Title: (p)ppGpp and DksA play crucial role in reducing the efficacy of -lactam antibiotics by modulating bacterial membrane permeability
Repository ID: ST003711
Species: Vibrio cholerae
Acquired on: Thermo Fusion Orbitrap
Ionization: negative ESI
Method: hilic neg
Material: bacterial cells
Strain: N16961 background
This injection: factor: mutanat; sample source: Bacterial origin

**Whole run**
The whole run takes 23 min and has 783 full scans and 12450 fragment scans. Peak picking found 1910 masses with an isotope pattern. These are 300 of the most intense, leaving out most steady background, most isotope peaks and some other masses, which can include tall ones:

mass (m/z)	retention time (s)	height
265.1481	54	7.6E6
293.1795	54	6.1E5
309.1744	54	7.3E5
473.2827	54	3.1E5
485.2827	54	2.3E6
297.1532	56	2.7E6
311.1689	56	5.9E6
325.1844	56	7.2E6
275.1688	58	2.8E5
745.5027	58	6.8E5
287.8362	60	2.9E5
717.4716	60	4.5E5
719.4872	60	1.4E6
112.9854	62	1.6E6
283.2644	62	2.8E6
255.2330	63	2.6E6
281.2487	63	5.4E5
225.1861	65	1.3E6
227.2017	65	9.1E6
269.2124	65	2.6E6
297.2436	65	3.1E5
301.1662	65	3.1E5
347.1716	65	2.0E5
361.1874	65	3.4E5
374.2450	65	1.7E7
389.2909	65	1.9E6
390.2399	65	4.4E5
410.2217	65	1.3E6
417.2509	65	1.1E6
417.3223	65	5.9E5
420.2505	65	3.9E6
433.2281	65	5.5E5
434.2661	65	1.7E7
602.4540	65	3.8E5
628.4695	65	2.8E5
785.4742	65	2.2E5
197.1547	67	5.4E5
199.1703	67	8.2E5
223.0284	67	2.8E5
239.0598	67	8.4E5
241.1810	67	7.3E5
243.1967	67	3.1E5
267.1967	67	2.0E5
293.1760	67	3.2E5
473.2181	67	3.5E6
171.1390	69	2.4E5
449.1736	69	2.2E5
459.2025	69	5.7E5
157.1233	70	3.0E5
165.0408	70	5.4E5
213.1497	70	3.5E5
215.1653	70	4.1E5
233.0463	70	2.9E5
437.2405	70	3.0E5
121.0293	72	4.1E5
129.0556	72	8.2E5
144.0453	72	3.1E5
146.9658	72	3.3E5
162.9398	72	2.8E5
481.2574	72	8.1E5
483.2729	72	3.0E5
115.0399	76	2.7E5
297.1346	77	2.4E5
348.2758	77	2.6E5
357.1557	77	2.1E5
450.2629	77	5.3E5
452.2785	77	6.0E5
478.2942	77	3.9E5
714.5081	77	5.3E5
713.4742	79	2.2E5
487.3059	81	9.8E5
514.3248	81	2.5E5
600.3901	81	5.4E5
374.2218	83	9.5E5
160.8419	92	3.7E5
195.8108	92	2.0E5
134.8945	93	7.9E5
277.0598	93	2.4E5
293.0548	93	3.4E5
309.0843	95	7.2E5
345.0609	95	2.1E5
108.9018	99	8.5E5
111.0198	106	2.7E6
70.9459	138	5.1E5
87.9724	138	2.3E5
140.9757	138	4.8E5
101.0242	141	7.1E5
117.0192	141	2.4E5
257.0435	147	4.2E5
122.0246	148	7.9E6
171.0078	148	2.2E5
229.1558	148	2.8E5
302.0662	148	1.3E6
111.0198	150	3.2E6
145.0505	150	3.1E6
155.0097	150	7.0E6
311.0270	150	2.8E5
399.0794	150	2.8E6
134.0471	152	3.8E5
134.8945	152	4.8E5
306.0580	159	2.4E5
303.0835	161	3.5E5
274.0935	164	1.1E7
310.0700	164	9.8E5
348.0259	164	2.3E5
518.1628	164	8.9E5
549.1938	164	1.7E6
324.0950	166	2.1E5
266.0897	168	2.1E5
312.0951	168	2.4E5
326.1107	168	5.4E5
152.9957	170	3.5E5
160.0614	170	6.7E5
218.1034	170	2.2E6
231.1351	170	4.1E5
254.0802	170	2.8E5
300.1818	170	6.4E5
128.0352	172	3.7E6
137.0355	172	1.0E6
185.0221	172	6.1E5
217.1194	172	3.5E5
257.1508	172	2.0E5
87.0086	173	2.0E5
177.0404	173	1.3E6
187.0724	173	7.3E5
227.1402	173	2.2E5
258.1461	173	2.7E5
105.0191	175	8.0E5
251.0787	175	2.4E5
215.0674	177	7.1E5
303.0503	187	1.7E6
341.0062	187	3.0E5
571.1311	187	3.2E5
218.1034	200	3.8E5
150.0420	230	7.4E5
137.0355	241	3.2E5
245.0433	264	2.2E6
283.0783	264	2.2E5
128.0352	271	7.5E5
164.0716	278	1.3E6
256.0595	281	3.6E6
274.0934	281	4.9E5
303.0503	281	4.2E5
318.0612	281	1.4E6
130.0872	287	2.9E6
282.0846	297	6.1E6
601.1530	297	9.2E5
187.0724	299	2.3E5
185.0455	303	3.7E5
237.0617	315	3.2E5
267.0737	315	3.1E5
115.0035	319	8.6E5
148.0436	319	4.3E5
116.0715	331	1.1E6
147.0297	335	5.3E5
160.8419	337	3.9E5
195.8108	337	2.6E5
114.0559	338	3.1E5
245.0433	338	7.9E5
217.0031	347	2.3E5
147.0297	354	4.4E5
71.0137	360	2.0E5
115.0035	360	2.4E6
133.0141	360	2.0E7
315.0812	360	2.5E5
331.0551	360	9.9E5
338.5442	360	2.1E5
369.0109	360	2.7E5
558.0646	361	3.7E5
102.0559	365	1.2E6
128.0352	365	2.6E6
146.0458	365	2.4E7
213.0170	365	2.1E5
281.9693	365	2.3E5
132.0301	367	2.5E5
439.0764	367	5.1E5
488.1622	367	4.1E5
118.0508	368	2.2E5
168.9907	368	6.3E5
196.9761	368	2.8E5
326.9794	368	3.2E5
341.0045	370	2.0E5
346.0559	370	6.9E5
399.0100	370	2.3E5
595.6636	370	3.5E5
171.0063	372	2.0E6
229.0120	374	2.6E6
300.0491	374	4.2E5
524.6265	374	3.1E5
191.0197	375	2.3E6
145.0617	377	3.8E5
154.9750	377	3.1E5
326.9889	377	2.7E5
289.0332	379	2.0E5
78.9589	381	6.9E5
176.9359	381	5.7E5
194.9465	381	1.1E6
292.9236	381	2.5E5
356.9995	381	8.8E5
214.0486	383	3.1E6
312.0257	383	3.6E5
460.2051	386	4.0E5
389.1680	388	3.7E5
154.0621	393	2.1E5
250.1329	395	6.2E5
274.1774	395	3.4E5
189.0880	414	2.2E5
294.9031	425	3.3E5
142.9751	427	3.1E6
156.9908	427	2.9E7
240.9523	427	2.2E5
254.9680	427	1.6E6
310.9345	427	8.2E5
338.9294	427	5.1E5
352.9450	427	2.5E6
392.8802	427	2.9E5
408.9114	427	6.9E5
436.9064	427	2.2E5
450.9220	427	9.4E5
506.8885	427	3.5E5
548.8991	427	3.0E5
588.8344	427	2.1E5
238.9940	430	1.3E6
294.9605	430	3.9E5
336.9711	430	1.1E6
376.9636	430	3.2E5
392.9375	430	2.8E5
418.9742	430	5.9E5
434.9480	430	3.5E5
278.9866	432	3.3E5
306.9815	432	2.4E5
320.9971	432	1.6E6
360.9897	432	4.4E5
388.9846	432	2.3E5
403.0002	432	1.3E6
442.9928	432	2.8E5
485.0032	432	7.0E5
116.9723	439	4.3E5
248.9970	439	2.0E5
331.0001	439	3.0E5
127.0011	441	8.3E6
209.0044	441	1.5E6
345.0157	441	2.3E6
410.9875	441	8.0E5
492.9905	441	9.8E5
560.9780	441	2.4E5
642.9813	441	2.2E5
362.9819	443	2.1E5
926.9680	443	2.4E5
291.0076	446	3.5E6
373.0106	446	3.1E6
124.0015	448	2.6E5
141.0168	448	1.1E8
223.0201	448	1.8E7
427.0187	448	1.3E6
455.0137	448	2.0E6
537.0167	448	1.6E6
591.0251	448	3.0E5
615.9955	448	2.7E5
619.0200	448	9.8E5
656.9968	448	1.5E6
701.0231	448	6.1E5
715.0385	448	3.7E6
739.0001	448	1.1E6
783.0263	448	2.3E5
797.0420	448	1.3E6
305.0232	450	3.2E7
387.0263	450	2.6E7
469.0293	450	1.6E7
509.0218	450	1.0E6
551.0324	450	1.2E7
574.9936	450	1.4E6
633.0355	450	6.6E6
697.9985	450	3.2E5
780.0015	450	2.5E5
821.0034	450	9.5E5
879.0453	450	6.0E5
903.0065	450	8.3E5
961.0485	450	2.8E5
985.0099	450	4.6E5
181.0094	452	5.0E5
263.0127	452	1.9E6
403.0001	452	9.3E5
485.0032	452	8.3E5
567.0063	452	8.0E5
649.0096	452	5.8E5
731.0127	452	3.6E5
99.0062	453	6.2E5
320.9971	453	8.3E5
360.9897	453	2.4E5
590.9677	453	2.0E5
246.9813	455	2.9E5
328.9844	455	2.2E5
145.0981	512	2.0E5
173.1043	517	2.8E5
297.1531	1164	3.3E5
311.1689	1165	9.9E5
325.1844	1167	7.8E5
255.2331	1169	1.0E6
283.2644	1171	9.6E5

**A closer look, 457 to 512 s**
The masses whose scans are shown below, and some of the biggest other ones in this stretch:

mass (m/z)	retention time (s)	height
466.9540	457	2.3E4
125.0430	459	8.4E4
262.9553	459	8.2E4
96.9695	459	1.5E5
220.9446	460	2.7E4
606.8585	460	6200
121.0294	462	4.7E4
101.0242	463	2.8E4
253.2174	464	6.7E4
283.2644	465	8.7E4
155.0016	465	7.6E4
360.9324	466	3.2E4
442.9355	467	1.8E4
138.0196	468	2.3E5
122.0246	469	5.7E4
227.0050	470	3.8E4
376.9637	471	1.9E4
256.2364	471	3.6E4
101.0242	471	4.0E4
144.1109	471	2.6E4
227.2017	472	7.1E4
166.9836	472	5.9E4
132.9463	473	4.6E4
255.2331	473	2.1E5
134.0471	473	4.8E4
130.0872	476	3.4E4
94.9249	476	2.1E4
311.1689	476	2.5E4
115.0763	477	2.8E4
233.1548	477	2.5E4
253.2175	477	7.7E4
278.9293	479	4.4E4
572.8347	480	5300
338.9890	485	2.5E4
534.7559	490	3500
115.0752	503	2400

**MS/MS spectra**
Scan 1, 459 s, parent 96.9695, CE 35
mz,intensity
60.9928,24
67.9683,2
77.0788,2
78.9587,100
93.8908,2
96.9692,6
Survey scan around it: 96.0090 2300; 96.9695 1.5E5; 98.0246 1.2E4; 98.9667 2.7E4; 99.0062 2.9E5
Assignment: Reads as inorganic or metal-containing ion. Confidence 0.65.

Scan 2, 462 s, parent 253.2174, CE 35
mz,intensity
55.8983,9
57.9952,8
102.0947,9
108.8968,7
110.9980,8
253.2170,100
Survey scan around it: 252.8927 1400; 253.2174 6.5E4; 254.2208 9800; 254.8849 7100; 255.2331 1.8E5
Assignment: Best ion formula, uncertain: C16H29O2-.

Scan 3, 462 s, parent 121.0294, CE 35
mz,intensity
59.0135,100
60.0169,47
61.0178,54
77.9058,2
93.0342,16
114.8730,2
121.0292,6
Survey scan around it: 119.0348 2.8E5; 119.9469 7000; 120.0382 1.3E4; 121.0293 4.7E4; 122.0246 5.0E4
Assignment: Likely formula C7H6O2 ([M-H]-, ion C7H5O2-).

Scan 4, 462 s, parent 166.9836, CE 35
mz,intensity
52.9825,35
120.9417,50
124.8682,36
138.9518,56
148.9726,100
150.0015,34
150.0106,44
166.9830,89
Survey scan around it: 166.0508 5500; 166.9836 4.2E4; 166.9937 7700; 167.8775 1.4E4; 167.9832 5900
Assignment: Reads as inorganic or metal-containing ion. This scan alone may not settle the call. Confidence 0.78.

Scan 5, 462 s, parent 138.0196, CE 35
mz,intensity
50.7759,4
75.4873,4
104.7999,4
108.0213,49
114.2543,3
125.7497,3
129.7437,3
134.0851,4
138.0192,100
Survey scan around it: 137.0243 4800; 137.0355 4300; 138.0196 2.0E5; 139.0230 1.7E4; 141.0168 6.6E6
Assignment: The ion is C6H4NO3-. This scan alone may not settle the call.

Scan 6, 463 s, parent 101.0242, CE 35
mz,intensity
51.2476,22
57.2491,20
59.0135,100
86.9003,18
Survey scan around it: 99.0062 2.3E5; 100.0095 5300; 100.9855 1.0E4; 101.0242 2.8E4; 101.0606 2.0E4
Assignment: The ion is C4H5O3-. This scan alone may not settle the call. Confidence 0.98. The spectrum may be mixed.
Peaks: 59.0135 C2H3O2- loss of C2H2O

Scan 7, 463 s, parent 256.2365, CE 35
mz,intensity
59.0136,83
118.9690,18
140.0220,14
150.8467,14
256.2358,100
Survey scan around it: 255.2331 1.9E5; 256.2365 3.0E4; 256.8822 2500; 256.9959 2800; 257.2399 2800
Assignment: Likely formula C16H32O2 ([M-H]-, ion C16H31O2-). The selected precursor is its M+1 isotope peak. Confidence 0.78.

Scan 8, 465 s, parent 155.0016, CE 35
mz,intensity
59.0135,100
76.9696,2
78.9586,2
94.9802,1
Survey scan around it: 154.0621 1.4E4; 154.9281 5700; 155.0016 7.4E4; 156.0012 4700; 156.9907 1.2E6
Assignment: Best ion formula, uncertain: C3H7O5S-. The call may need more than this one scan. Confidence 0.84.
Peaks: 59.0135 C2H3O2- loss of CH4O3S
Chance of each structure for C3H8O5S [M-H]-: LLQ, O=S(=O)(O)CC(O)CO (0.45) | 2,2-dihydroxypropane-1-sulfonic acid, CC(O)(O)CS(=O)(=O)O (0.03) | something else (0.52)

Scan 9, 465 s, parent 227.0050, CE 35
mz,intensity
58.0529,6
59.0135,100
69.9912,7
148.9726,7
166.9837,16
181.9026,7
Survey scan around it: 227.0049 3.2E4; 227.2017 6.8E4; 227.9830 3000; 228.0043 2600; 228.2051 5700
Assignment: Candidate ion formulas, none certain: C6H11O5S2-, score 0.46. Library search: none. The spectrum may be mixed.

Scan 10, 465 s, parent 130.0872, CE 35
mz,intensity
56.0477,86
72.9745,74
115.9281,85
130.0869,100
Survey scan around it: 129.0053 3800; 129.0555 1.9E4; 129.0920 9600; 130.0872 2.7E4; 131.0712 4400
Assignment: Best ion formula, uncertain: C6H12NO2-. This scan alone may not settle the call. Much of the strong signal is not assigned to this ion.

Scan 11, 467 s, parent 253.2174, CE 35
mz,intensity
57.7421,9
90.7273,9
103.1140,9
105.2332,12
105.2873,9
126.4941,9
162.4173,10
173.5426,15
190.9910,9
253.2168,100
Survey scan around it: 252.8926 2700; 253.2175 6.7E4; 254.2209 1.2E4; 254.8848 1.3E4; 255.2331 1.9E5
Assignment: Best ion formula, uncertain: C16H29O2-. This scan alone may not settle the call.

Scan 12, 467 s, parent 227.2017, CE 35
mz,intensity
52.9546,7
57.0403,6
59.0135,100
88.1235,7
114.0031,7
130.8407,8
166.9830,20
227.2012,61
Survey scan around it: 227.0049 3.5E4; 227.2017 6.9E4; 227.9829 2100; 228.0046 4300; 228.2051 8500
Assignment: Likely formula C14H28O2 ([M-H]-, ion C14H27O2-). Confidence 0.89.
Peaks: 59.0135 C2H3O2- | 227.2012 precursor
Chance of each structure for C14H28O2 [M-H]-: Dodecyl acetate, CCCCCCCCCCCCOC(C)=O (0.17) | something else (0.83)

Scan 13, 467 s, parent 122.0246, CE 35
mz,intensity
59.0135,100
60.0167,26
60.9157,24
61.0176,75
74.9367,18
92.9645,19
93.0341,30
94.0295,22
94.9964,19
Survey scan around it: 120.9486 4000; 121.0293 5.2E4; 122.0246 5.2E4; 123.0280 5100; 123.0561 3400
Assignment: Likely formula C6H5NO2 ([M-H]-, ion C6H4NO2-).

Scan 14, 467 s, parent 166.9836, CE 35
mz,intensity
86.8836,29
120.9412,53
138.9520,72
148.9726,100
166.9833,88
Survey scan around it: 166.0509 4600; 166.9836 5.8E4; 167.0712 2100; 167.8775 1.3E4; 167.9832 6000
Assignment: Reads as inorganic or metal-containing ion. Confidence 0.65.

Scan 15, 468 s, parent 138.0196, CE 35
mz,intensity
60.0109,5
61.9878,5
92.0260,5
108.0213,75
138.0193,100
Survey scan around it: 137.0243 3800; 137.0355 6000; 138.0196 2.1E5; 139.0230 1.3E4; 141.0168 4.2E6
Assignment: Likely formula C6H5NO3 ([M-H]-, ion C6H4NO3-).

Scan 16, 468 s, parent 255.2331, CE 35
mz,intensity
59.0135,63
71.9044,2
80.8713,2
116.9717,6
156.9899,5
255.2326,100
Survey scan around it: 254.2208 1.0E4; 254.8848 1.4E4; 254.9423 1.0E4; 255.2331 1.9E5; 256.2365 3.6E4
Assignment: Likely formula C16H32O2 ([M-H]-, ion C16H31O2-). Confidence 0.79.
Peaks: 59.0135 C2H3O2- | 255.2326 precursor
Chance of each structure for C16H32O2 [M-H]-: Palmitic acid, CCCCCCCCCCCCCCCC(=O)O (0.35) | Tetradecyl acetate, CCCCCCCCCCCCCCOC(C)=O (0.11) | something else (0.54)

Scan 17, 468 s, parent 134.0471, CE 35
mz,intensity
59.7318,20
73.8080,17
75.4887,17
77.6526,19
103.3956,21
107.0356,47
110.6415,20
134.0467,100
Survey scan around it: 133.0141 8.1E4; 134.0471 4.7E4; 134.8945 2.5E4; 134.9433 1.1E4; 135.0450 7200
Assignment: The ion is C5H4N5-. This scan alone may not settle the call.

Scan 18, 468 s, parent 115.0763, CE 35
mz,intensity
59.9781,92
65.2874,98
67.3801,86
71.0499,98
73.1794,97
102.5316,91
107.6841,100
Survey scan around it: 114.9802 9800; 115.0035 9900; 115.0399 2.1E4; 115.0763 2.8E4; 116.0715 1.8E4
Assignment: The ion is C6H11O2-. This scan alone may not settle the call. Much of the strong signal is not assigned to this ion. The spectrum may be mixed.

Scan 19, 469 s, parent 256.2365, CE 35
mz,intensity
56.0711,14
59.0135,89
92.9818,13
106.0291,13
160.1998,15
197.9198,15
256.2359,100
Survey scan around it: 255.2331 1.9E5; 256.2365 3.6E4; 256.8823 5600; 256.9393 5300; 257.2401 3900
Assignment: Likely formula C16H32O2 ([M-H]-, ion C16H31O2-). The selected precursor is its M+1 isotope peak. Confidence 0.74.

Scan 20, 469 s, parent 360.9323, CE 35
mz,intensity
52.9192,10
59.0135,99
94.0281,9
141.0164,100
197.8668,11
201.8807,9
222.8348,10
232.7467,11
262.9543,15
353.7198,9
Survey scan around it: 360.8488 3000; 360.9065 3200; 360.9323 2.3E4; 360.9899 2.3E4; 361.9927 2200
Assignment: No formula scored well. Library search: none. The spectrum may be mixed.

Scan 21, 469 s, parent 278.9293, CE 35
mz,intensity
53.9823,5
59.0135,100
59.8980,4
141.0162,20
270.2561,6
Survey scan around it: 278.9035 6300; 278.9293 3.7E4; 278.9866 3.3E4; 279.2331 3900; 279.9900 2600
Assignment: Probably not a sample metabolite as such: salt cluster ion, C4H6O8ClNaK-. This scan alone may not settle the call. Confidence 0.95. The spectrum may be mixed.

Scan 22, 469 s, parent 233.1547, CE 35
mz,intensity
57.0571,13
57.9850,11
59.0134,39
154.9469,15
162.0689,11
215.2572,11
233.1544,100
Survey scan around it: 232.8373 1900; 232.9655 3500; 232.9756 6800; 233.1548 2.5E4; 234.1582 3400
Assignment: Best ion formula, uncertain: C15H21O2-. Confidence 0.84.
Peaks: 59.0134 C2H3O2- | 162.0689 C10H10O2-• | 233.1544 precursor

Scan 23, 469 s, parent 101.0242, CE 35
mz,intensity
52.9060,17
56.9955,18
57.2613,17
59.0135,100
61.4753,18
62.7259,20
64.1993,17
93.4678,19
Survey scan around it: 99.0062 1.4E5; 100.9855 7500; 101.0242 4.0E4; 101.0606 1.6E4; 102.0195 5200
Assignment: Best ion formula, uncertain: C4H5O3-. Much of the strong signal is not assigned to this ion.

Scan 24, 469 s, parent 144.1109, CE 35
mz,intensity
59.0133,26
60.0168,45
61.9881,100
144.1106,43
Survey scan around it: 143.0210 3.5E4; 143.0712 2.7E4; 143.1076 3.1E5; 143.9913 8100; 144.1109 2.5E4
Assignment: Best ion formula, uncertain: C8H15O2-. The selected precursor is its M+1 isotope peak.

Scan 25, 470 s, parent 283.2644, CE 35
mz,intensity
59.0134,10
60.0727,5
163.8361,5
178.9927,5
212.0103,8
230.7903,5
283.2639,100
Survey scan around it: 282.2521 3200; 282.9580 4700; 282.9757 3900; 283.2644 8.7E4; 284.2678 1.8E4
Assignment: The ion is C18H35O2-.

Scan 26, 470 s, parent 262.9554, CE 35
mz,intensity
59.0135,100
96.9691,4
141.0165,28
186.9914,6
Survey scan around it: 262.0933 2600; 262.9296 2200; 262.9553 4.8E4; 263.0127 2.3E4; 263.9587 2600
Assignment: Probably not a sample metabolite as such: salt cluster ion, C4H6O8ClNa2-. Confidence 0.97.

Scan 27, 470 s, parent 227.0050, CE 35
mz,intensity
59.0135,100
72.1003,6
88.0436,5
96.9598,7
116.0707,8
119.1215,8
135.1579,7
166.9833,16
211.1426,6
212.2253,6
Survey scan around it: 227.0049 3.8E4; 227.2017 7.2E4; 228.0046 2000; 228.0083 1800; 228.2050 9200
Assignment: Candidate ion formulas, none certain: C6H11O5S2-, score 0.31. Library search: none. The spectrum may be mixed.

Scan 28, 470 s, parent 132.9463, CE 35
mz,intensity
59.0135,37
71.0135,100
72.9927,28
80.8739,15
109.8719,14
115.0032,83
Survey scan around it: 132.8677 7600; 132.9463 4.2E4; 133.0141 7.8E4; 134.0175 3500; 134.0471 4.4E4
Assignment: No formula scored well. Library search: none. The spectrum may be mixed.

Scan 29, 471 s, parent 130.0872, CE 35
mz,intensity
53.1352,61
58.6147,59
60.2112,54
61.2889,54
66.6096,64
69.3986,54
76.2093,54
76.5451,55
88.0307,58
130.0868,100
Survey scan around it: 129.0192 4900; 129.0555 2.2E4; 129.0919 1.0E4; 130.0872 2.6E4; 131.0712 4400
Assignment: Best ion formula, uncertain: C6H12NO2-. This scan alone may not settle the call. Much of the strong signal is not assigned to this ion.

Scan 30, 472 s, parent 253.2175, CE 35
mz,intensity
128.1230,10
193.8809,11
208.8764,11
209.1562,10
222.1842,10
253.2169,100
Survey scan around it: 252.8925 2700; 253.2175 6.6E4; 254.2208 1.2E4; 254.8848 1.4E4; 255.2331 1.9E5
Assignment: Best ion formula, uncertain: C16H29O2-.

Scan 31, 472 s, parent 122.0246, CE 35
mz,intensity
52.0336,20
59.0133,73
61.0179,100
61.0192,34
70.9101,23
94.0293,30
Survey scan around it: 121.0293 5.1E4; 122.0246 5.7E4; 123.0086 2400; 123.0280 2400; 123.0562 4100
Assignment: The ion is C6H4NO2-. This scan alone may not settle the call.

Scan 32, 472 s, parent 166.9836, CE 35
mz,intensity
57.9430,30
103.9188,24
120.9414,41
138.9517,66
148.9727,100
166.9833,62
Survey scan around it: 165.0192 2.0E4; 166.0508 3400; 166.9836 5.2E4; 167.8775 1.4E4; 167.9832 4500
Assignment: Reads as inorganic or metal-containing ion. Confidence 0.65.

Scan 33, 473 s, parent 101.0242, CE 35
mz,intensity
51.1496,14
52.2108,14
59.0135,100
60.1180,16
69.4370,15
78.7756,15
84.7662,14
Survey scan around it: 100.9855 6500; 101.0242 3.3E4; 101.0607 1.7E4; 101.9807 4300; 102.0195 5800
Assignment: The ion is C4H5O3-. This scan alone may not settle the call. Confidence 0.93.
Peaks: 59.0135 C2H3O2- loss of C2H2O

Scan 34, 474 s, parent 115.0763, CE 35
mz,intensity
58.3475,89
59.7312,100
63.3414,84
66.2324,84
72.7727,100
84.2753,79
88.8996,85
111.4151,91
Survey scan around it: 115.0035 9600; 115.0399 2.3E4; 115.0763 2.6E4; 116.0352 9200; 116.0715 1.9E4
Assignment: Best ion formula, uncertain: C6H11O2-. This scan alone may not settle the call. Much of the strong signal is not assigned to this ion. The spectrum may be mixed.

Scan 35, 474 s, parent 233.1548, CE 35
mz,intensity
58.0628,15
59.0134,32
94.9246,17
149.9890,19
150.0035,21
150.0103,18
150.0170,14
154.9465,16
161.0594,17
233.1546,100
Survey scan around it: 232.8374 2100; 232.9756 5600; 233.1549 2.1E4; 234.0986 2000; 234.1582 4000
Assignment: Best ion formula, uncertain: C15H21O2-.

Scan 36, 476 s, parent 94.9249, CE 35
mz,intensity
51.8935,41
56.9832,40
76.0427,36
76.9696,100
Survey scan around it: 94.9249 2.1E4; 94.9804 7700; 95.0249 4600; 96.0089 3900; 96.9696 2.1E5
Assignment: Reads as inorganic or metal-containing ion. Confidence 0.65.

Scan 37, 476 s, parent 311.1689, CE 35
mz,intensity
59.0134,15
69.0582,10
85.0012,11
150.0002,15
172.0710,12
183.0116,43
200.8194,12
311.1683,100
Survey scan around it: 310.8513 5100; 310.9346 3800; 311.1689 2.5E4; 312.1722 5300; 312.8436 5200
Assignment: The ion is C17H27O3S-. This scan alone may not settle the call.

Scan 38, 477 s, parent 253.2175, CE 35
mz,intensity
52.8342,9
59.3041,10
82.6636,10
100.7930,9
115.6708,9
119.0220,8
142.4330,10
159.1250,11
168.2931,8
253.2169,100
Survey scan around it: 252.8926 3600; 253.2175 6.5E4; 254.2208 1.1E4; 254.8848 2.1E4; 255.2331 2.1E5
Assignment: Best ion formula, uncertain: C16H29O2-. This scan alone may not settle the call.

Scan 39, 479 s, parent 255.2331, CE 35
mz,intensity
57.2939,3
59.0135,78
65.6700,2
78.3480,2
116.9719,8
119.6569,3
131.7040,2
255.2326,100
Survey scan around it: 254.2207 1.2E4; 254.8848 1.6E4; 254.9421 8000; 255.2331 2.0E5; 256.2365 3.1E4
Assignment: Likely formula C16H32O2 ([M-H]-, ion C16H31O2-). Confidence 0.79.
Peaks: 59.0135 C2H3O2- | 255.2326 precursor
Chance of each structure for C16H32O2 [M-H]-: Palmitic acid, CCCCCCCCCCCCCCCC(=O)O (0.35) | Tetradecyl acetate, CCCCCCCCCCCCCCOC(C)=O (0.11) | something else (0.54)

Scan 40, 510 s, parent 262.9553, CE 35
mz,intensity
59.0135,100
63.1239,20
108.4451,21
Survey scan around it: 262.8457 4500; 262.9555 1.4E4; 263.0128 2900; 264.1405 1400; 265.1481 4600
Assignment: Probably not a sample metabolite as such: salt cluster ion, C4H6O8ClNa2-. This scan alone may not settle the call. Confidence 0.95.

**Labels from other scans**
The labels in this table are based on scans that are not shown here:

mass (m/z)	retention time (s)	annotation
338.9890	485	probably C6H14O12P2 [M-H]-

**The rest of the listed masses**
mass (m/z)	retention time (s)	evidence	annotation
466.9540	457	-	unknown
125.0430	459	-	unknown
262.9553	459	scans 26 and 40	probably a salt cluster ion
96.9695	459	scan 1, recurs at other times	probably an inorganic or metal-containing ion (perhaps background, or a peak's tail)
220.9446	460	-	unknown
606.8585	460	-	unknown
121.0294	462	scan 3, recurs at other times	probably C7H6O2 [M-H]- (perhaps background, or a peak's tail)
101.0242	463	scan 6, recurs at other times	probably C4H5O3- (the spectrum may be mixed) (perhaps background, or a peak's tail)
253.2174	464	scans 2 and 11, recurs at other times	tentatively C16H29O2- (perhaps background, or a peak's tail)
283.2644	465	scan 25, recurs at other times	probably C18H35O2- (perhaps background, or a peak's tail)
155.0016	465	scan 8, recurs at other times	tentatively C3H7O5S- (perhaps background, or a peak's tail)
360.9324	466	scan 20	unknown
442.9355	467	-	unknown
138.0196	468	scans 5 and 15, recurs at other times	probably C6H5NO3 [M-H]- (perhaps background, or a peak's tail)
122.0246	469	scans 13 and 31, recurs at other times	probably C6H5NO2 [M-H]- (perhaps background, or a peak's tail)
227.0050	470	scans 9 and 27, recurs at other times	unknown (perhaps background, or a peak's tail)
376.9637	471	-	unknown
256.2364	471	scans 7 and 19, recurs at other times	perhaps an isotope peak of C16H31O2- (perhaps background, or a peak's tail)
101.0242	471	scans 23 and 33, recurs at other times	tentatively C4H5O3- (the spectrum may be mixed) (perhaps background, or a peak's tail)
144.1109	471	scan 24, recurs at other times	perhaps an isotope peak of C8H15O2- (perhaps background, or a peak's tail)
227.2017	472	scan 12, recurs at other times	probably C14H28O2 [M-H]- (perhaps background, or a peak's tail)
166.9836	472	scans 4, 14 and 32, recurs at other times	probably an inorganic or metal-containing ion (perhaps background, or a peak's tail)
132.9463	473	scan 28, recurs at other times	unknown (perhaps background, or a peak's tail)
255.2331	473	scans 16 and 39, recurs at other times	probably C16H32O2 [M-H]- (perhaps background, or a peak's tail)
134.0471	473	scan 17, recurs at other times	probably C5H4N5- (perhaps background, or a peak's tail)
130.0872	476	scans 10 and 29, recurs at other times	tentatively C6H12NO2- (the spectrum may be mixed) (perhaps background, or a peak's tail)
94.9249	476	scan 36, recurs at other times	probably an inorganic or metal-containing ion (perhaps background, or a peak's tail)
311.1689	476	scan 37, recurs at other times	probably C17H27O3S- (perhaps background, or a peak's tail)
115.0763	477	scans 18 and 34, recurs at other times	probably C6H11O2- (the spectrum may be mixed) (perhaps background, or a peak's tail)
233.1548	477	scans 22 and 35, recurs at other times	tentatively C15H21O2- (perhaps background, or a peak's tail)
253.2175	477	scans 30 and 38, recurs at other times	tentatively C16H29O2- (perhaps background, or a peak's tail)
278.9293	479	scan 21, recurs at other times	probably a salt cluster ion (perhaps background, or a peak's tail)
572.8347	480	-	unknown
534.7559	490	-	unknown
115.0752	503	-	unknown